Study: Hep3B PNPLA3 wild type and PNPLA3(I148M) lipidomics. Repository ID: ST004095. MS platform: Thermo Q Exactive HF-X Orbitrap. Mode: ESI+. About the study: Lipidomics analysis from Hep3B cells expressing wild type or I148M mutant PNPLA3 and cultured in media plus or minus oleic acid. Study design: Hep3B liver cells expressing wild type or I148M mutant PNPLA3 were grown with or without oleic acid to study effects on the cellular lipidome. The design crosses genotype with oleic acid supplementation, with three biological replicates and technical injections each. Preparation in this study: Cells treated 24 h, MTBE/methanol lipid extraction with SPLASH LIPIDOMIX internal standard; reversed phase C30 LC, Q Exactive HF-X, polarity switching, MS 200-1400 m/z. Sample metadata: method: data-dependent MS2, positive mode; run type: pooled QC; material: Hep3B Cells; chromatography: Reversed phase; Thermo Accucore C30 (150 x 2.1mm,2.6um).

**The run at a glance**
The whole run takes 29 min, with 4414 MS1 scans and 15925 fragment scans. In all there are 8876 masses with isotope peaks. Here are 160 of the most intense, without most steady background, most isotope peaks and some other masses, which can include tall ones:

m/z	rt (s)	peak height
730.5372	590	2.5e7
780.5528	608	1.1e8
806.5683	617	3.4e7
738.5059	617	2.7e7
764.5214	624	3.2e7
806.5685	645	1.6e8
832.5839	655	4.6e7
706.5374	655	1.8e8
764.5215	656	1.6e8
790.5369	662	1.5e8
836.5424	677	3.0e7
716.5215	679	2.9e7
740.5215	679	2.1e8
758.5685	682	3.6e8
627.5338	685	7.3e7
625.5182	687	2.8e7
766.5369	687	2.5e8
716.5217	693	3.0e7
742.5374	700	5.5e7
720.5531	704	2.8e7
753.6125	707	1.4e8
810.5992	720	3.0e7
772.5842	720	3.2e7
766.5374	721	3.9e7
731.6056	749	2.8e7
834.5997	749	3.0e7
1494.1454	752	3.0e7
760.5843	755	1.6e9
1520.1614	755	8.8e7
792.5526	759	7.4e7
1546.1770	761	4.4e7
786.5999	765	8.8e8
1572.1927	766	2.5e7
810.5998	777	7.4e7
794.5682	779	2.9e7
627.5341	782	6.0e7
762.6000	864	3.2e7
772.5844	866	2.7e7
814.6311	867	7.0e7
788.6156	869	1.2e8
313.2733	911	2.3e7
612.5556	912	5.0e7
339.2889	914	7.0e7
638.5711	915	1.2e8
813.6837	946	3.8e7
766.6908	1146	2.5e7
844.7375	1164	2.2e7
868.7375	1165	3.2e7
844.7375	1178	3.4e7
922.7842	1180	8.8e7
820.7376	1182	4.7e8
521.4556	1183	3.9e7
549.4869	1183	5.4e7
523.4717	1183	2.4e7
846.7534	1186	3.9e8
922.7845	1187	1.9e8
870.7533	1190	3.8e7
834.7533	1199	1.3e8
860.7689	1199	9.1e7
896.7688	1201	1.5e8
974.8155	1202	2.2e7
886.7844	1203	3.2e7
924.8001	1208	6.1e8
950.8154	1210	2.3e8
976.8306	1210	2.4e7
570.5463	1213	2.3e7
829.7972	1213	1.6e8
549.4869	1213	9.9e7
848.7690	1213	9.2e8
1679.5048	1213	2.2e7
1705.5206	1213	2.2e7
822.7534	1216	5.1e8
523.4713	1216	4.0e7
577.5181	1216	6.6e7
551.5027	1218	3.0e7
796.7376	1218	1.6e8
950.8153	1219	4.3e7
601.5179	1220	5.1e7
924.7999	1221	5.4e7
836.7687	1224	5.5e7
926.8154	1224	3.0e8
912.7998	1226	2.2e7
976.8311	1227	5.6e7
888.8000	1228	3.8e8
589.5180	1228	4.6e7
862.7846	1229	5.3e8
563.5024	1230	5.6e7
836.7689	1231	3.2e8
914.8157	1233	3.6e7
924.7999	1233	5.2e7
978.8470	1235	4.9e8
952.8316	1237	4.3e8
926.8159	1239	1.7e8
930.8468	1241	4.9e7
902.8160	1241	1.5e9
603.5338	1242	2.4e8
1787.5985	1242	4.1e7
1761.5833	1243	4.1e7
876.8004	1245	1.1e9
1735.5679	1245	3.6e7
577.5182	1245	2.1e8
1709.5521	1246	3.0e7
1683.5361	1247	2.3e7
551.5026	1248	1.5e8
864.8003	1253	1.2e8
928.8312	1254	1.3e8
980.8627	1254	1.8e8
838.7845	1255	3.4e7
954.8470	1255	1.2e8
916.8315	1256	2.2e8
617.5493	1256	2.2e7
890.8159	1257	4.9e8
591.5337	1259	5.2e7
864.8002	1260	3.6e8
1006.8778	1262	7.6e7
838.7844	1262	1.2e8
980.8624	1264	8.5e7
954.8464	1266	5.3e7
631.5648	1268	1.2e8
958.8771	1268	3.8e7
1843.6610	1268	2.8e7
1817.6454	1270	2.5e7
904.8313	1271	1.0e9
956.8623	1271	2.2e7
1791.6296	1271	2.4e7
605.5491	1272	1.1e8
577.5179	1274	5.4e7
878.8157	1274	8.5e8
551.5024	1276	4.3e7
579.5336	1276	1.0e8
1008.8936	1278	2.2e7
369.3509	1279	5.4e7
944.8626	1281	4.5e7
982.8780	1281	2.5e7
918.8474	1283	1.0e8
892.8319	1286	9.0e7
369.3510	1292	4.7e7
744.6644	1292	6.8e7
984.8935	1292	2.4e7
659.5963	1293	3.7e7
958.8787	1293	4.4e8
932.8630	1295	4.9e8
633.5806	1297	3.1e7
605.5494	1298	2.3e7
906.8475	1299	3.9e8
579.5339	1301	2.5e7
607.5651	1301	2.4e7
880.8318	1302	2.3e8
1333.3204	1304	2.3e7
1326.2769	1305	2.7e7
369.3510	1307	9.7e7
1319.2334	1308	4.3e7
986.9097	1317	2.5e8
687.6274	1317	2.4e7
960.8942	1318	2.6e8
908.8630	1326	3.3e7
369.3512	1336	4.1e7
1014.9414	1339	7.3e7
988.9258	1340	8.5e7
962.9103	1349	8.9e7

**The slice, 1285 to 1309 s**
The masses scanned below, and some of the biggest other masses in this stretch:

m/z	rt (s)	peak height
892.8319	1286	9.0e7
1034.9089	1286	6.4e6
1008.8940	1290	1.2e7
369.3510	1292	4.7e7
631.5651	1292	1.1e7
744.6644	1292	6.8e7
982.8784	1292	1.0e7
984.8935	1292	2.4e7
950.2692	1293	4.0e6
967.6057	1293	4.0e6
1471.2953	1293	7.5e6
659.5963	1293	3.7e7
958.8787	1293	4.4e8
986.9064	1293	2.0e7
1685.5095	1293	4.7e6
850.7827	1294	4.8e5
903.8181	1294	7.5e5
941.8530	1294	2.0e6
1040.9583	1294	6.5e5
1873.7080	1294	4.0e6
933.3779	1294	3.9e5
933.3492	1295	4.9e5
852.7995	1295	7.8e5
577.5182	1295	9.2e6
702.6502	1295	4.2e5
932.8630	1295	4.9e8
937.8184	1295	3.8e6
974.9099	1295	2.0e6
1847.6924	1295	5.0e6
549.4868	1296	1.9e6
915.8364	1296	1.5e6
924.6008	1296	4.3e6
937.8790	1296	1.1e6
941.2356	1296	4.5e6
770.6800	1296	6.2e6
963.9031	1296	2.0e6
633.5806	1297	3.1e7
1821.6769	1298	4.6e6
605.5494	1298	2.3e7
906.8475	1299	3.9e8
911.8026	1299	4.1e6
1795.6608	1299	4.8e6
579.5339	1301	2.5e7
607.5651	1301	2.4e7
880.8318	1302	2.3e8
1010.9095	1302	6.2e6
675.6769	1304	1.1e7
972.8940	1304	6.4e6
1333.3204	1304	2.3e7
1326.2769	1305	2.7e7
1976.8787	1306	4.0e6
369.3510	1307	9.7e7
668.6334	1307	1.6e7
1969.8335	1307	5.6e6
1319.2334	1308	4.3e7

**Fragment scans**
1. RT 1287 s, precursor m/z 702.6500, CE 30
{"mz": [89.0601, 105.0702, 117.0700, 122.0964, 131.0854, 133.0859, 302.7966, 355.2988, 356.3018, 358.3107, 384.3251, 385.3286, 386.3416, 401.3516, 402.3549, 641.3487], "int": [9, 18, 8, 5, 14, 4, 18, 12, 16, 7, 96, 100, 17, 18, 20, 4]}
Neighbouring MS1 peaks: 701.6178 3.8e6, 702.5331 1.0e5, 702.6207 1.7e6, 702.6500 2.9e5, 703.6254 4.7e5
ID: Unknown. The spectrum may be mixed.

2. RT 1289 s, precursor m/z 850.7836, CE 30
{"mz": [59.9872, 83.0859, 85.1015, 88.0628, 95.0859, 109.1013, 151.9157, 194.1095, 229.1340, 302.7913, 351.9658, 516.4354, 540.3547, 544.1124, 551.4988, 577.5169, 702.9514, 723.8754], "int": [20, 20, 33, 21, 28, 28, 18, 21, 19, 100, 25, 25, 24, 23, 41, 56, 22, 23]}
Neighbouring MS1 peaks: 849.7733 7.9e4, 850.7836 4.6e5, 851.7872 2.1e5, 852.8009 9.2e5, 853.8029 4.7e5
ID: Unknown.

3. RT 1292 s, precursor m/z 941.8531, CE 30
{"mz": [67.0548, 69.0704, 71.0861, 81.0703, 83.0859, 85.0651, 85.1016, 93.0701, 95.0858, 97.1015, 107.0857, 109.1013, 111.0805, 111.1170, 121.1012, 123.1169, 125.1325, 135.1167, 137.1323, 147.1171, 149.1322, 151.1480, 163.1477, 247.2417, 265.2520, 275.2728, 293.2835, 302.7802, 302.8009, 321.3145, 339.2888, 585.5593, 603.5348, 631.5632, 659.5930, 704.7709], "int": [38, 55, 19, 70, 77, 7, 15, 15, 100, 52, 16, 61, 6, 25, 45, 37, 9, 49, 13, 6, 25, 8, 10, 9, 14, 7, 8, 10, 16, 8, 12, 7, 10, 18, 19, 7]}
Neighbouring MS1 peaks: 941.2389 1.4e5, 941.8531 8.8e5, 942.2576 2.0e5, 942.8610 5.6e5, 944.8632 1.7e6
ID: Tentative composition C61H113O6+.
Peak assignments:
  603.5348 C39H71O4+
  247.2417 C18H31+
  163.1477 C12H19+
  151.1480 C11H19+
  149.1322 C11H17+
  147.1171 C11H15+
  137.1323 C10H17+
  135.1167 C10H15+
  125.1325 C9H17+
  123.1169 C9H15+
  121.1012 C9H13+
  111.1170 C8H15+
  111.0805 C7H11O+
  109.1013 C8H13+
  107.0857 C8H11+
  97.1015 C7H13+
  95.0858 C7H11+
  93.0701 C7H9+
  85.1016 C6H13+
  85.0651 C5H9O+
  83.0859 C6H11+
  81.0703 C6H9+
  71.0861 C5H11+
  69.0704 C5H9+
  67.0548 C5H7+

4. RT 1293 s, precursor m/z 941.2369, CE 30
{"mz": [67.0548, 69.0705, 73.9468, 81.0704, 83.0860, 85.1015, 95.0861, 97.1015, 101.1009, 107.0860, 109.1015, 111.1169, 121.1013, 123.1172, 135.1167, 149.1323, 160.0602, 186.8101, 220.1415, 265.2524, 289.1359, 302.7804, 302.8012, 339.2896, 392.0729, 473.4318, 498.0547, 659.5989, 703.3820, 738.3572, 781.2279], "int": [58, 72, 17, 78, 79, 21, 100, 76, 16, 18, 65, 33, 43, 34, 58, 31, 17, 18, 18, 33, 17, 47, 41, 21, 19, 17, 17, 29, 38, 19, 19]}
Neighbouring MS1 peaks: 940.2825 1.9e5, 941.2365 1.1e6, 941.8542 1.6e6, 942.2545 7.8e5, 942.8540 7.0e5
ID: Not annotated.

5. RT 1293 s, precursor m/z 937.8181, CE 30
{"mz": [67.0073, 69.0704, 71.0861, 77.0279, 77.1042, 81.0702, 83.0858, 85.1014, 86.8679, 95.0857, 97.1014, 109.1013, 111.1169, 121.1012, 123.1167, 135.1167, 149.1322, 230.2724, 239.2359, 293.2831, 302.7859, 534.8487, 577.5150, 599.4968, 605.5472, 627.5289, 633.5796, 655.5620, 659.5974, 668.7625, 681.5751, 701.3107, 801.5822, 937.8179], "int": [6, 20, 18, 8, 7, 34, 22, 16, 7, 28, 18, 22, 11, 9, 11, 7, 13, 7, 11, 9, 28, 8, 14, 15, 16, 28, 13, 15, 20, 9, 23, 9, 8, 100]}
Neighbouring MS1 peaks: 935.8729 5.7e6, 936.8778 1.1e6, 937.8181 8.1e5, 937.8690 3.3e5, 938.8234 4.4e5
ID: Tentative composition C59H110NaO6+.
Peak assignments:
  937.8179 precursor
  633.5796 C39H78NaO4+
  293.2831 C18H38NaO+
  149.1322 C11H17+
  135.1167 C10H15+
  123.1167 C9H15+
  121.1012 C9H13+
  111.1169 C8H15+
  109.1013 C8H13+
  97.1014 C7H13+
  95.0857 C7H11+
  85.1014 C6H13+
  83.0858 C6H11+
  81.0702 C6H9+
  71.0861 C5H11+
  69.0704 C5H9+

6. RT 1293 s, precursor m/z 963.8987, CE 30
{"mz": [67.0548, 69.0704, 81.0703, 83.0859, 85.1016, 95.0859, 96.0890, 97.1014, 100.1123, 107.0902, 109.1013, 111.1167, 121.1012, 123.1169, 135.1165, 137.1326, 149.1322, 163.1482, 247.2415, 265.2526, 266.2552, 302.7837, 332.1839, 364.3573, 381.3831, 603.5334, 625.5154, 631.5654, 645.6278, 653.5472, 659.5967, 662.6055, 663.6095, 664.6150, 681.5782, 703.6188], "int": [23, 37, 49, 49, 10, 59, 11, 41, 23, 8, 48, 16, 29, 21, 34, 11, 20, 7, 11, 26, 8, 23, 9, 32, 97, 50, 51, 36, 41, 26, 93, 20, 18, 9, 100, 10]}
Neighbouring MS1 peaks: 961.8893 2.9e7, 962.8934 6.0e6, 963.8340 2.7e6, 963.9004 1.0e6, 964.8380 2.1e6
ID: No annotation. The spectrum may be mixed.

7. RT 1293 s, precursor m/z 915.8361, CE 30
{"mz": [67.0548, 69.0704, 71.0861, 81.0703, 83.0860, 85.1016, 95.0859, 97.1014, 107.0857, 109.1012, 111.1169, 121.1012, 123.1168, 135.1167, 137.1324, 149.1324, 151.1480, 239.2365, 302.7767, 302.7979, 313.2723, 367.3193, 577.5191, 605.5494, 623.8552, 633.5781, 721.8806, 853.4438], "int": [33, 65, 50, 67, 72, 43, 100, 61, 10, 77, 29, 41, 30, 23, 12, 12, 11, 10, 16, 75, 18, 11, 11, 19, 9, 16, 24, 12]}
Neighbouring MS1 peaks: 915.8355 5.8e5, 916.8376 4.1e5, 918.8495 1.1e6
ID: Appears at about the same time as scan 5, and together they fit one molecule, C59H110O6, as [M+Na]+ there and [M+H]+ here. So this ion is probably C59H111O6+.
Peak assignments:
  577.5191 C37H69O4+
  151.1480 C11H19+
  149.1324 C11H17+
  137.1324 C10H17+
  135.1167 C10H15+
  123.1168 C9H15+
  121.1012 C9H13+
  111.1169 C8H15+
  109.1012 C8H13+
  107.0857 C8H11+
  97.1014 C7H13+
  95.0859 C7H11+
  85.1016 C6H13+
  83.0860 C6H11+
  81.0703 C6H9+
  71.0861 C5H11+
  69.0704 C5H9+
  67.0548 C5H7+

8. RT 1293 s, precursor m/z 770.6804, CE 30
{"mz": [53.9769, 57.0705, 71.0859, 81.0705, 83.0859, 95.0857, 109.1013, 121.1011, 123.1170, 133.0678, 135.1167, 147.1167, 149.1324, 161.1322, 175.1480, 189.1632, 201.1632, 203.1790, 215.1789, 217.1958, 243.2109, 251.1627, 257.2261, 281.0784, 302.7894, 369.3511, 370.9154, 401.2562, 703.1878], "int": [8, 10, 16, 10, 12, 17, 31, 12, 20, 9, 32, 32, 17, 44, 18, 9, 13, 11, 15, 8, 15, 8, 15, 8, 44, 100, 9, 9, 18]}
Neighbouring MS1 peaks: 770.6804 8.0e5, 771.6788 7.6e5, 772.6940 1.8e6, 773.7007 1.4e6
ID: The ion is C53H88NO2+. Class: Steroids and steroid derivatives.
Peak assignments:
  257.2261 C19H29+
  243.2109 C18H27+
  217.1958 C16H25+
  203.1790 C15H23+
  201.1632 C15H21+
  175.1480 C13H19+
  161.1322 C12H17+
  149.1324 C11H17+
  147.1167 C11H15+
  135.1167 C10H15+
  123.1170 C9H15+
  121.1011 C9H13+
  109.1013 C8H13+
  95.0857 C7H11+
  83.0859 C6H11+
  81.0705 C6H9+
  71.0859 C5H11+
  57.0705 C4H9+

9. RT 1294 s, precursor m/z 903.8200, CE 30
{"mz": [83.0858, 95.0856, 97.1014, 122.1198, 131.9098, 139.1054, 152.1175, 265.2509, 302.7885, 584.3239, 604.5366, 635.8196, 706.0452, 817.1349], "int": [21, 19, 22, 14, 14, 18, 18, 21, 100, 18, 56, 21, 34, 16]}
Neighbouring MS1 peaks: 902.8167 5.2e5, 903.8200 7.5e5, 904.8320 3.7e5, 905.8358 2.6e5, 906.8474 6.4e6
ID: Not annotated.

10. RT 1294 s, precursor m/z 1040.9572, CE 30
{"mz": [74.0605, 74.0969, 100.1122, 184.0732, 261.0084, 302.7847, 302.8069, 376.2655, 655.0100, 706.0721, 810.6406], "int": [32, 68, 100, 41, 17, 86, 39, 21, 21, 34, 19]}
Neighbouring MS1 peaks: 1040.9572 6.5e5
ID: No confident match or formula.

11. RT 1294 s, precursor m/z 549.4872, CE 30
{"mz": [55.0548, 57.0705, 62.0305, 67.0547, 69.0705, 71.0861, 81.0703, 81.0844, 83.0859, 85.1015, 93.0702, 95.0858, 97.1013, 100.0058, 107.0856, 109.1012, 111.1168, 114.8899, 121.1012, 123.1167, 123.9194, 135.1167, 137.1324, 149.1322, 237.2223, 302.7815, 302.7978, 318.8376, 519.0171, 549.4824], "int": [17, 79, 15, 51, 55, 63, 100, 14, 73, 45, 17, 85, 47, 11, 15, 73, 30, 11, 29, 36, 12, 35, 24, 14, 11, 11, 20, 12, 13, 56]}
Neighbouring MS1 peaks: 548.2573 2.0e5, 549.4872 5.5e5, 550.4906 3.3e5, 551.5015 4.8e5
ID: Unknown.

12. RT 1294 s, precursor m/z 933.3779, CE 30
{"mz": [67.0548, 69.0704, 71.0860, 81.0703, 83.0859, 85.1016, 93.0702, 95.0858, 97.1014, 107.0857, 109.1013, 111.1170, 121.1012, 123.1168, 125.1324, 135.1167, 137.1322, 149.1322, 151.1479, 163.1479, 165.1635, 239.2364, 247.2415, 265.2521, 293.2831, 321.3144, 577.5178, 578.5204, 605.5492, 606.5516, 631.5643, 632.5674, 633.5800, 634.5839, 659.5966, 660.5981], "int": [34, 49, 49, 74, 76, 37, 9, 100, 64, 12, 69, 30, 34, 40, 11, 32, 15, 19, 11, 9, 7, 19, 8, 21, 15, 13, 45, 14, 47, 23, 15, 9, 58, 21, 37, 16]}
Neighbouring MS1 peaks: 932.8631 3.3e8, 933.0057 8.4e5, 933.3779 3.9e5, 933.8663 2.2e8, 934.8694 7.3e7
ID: Unassigned. The spectrum may be mixed.

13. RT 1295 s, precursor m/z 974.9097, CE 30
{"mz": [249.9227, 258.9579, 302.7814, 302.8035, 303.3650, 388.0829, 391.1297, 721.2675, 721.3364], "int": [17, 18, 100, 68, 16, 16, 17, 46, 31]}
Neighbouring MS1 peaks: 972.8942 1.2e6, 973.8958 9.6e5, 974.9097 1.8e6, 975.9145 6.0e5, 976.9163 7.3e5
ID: Tentative composition C62H120NO6+. Much of the strong signal is not assigned to this ion.

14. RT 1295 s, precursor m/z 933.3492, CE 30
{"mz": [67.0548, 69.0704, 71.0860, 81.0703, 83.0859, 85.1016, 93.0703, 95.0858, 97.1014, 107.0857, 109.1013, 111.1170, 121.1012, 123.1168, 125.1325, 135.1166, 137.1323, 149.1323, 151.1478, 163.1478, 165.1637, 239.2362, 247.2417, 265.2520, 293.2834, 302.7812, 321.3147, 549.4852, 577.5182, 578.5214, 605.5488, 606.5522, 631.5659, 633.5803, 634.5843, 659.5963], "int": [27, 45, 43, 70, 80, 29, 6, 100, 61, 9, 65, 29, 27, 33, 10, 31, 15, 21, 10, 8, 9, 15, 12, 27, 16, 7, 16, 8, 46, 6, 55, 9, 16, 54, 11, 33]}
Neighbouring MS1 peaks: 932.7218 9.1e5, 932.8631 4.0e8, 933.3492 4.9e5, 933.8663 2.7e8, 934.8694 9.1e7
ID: Unknown. The spectrum may be mixed.

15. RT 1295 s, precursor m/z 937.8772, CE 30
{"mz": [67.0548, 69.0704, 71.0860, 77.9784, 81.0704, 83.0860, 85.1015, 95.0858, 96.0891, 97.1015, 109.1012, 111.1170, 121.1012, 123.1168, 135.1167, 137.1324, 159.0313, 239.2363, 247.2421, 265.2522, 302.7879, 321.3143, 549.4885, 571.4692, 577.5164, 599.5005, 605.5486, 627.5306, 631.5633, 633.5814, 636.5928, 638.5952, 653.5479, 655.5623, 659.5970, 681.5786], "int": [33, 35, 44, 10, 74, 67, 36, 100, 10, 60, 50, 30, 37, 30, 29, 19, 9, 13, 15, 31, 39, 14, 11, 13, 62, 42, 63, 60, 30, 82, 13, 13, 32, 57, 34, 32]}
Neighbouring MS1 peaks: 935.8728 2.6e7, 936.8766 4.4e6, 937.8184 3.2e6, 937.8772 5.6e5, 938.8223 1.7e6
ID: Unknown. The spectrum may be mixed.

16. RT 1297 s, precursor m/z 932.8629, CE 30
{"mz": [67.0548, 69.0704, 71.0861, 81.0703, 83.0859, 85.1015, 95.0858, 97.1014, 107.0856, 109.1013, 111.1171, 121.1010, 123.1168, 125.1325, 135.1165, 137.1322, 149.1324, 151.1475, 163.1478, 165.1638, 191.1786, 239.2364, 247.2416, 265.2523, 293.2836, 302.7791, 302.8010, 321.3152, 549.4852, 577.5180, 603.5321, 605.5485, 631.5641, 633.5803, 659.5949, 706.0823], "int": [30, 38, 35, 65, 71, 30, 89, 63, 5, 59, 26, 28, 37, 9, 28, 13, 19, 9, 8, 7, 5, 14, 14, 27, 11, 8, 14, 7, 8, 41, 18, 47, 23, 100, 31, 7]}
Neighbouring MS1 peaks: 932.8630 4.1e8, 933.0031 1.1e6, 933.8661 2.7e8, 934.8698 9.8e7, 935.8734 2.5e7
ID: Elutes with scan 7, and together they fit one molecule, C59H110O6, as [M+H]+ there and [M+NH4]+ here. Level 3: TG 56:2 | C59H110O6 | [M+NH4]+. Only the total of carbons and double bonds is known.
Peak assignments:
  321.3152 C22H41O+
  293.2836 C20H37O+
  265.2523 C18H33O+
  247.2416 C18H31+
  165.1638 C12H21+
  163.1478 C12H19+
  151.1475 C11H19+
  149.1324 C11H17+
  137.1322 C10H17+
  135.1165 C10H15+
  125.1325 C9H17+
  123.1168 C9H15+
  121.1010 C9H13+
  111.1171 C8H15+
  109.1013 C8H13+
  107.0856 C8H11+
  97.1014 C7H13+
  95.0858 C7H11+
  85.1015 C6H13+
  83.0859 C6H11+
  81.0703 C6H9+
  71.0861 C5H11+
  69.0704 C5H9+
  67.0548 C5H7+

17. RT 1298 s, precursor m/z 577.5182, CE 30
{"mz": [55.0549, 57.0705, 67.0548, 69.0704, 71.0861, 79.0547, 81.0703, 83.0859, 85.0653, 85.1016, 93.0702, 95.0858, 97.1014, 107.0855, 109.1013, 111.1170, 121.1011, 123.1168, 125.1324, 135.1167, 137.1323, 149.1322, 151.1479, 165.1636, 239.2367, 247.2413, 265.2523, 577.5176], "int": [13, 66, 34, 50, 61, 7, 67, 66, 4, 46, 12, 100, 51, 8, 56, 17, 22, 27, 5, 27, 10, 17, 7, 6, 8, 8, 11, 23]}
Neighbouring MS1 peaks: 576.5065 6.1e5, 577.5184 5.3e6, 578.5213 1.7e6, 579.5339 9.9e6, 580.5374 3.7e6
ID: The ion is C37H69O4+. Class: Glycerolipids.
Peak assignments:
  577.5176 precursor
  265.2523 C18H33O+
  239.2367 C16H31O+
  165.1636 C12H21+
  151.1479 C11H19+
  149.1322 C11H17+
  137.1323 C10H17+
  135.1167 C10H15+
  125.1324 C9H17+
  123.1168 C9H15+
  121.1011 C9H13+
  111.1170 C8H15+
  109.1013 C8H13+
  107.0855 C8H11+
  97.1014 C7H13+
  95.0858 C7H11+
  93.0702 C7H9+
  85.1016 C6H13+
  85.0653 C5H9O+
  83.0859 C6H11+
  81.0703 C6H9+
  79.0547 C6H7+
  71.0861 C5H11+
  69.0704 C5H9+
  67.0548 C5H7+
  57.0705 C4H9+
  55.0549 C4H7+

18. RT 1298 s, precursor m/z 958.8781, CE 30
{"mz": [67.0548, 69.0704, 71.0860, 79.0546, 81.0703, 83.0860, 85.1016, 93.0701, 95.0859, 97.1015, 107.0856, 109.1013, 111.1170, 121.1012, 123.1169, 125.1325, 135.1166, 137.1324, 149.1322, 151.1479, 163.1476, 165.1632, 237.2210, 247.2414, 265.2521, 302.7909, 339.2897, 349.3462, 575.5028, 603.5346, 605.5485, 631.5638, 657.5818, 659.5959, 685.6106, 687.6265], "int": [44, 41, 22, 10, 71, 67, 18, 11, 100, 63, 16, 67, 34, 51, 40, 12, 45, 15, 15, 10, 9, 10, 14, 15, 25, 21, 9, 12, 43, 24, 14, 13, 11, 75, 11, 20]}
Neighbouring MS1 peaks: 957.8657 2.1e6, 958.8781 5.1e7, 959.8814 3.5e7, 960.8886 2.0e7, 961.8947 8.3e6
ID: Lipid: TG 58:3 (C61H112O6, [M+NH4]+).
Peak assignments:
  657.5818 C43H77O4+
  603.5346 C39H71O4+
  339.2897 C21H39O3+
  237.2210 C16H29O+
  165.1632 C12H21+
  163.1476 C12H19+
  151.1479 C11H19+
  149.1322 C11H17+
  137.1324 C10H17+
  135.1166 C10H15+
  125.1325 C9H17+
  123.1169 C9H15+
  121.1012 C9H13+
  111.1170 C8H15+
  109.1013 C8H13+
  107.0856 C8H11+
  97.1015 C7H13+
  95.0859 C7H11+
  93.0701 C7H9+
  85.1016 C6H13+
  83.0860 C6H11+
  81.0703 C6H9+
  79.0546 C6H7+
  71.0860 C5H11+
  69.0704 C5H9+
  67.0548 C5H7+

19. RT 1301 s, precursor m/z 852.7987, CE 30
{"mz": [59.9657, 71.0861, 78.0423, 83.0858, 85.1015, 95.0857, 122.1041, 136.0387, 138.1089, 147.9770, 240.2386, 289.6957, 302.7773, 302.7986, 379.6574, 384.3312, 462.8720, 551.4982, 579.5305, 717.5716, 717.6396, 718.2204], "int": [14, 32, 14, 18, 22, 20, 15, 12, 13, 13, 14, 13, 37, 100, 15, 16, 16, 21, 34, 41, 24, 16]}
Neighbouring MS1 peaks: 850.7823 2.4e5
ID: No annotation.

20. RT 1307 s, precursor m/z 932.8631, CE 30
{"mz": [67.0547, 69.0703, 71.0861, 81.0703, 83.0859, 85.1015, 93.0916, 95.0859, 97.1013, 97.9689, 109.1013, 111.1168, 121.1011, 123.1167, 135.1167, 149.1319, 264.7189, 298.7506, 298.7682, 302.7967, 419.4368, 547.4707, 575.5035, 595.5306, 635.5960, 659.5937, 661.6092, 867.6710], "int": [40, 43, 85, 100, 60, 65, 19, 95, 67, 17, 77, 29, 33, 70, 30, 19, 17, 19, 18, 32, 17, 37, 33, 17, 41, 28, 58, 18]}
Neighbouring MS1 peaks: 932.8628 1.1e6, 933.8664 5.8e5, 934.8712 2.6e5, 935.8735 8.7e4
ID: This mass peaks at the same time as that of scan 7, and the two masses fit one molecule, C59H110O6, as [M+H]+ there and [M+NH4]+ here. The ion is then C59H114NO6+.
Peak assignments:
  595.5306 C37H71O5+
  575.5035 C37H67O4+
  149.1319 C11H17+
  135.1167 C10H15+
  123.1167 C9H15+
  121.1011 C9H13+
  111.1168 C8H15+
  109.1013 C8H13+
  97.1013 C7H13+
  95.0859 C7H11+
  85.1015 C6H13+
  83.0859 C6H11+
  81.0703 C6H9+
  71.0861 C5H11+
  69.0703 C5H9+
  67.0547 C5H7+

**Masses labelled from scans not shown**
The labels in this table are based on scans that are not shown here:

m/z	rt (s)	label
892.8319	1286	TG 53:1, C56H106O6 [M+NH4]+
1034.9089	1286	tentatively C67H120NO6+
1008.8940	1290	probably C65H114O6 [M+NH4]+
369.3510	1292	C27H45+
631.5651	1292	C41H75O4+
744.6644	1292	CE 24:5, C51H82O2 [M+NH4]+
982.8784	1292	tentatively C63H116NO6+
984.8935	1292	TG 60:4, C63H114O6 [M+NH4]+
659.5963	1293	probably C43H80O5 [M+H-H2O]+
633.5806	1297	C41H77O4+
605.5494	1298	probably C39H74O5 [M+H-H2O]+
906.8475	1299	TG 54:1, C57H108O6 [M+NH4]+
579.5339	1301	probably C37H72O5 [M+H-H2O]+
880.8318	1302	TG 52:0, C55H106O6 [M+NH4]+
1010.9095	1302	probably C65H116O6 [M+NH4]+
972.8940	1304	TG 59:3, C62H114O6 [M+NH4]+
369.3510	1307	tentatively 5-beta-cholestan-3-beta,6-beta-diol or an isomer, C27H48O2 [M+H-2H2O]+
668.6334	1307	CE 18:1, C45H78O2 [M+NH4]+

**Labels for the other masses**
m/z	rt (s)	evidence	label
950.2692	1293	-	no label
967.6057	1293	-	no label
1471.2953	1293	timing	probably [2M+NH4]+ of the molecule that gives 744.6644 (CE 24:5)
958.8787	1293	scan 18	TG 58:3, C61H112O6 [M+NH4]+
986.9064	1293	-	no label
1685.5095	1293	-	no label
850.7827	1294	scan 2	no label
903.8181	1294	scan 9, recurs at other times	no label (perhaps background, or a peak's tail)
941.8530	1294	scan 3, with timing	probably [M+H]+ of the molecule that gives 958.8787 (TG 58:3)
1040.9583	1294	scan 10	no label
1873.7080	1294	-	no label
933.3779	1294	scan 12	no label
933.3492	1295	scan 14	no label
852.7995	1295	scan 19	no label
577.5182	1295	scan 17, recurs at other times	C37H69O4+ (perhaps background, or a peak's tail)
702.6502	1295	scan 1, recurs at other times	no label (perhaps background, or a peak's tail)
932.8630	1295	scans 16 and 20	TG 56:2, C59H110O6 [M+NH4]+
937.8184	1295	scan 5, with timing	probably [M+Na]+ of the molecule that gives 932.8630 (TG 56:2)
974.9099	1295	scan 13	tentatively C62H120NO6+ (the spectrum may be mixed)
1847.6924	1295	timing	probably [2M+NH4]+ of the molecule that gives 932.8630 (TG 56:2)
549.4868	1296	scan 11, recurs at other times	no label (perhaps background, or a peak's tail)
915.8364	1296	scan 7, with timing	probably [M+H]+ of the molecule that gives 932.8630 (TG 56:2)
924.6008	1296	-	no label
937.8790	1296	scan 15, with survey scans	probably an isotope peak of 932.8630
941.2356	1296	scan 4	no label
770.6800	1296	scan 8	C53H88NO2+
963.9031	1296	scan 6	no label
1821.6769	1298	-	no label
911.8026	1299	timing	probably [M+Na]+ of the molecule that gives 906.8475 (TG 54:1)
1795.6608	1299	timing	probably [2M+NH4]+ of the molecule that gives 906.8475 (TG 54:1)
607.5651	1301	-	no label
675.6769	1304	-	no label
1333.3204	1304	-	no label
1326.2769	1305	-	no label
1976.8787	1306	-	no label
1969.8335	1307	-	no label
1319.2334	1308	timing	probably [2M+NH4]+ of the molecule that gives 668.6334 (CE 18:1)

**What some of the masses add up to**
- At 1292 s, 2 masses probably come from one molecule, CE 24:5 (C51H82O2): 744.6644 [M+NH4]+ and 1471.2953 [2M+NH4]+.
- At 1293 s, 2 masses probably come from one molecule, TG 58:3 (C61H112O6): 958.8787 [M+NH4]+ and 941.8530 [M+H]+.
- At 1295 s, 4 masses probably come from one molecule, TG 56:2 (C59H110O6): 932.8630 [M+NH4]+, 915.8364 [M+H]+, 937.8184 [M+Na]+ and 1847.6924 [2M+NH4]+.
- At 1299 s, 3 masses probably come from one molecule, TG 54:1 (C57H108O6): 906.8475 [M+NH4]+, 911.8026 [M+Na]+ and 1795.6608 [2M+NH4]+.
- At 1307 s, 2 masses probably come from one molecule, CE 18:1 (C45H78O2): 668.6334 [M+NH4]+ and 1319.2334 [2M+NH4]+.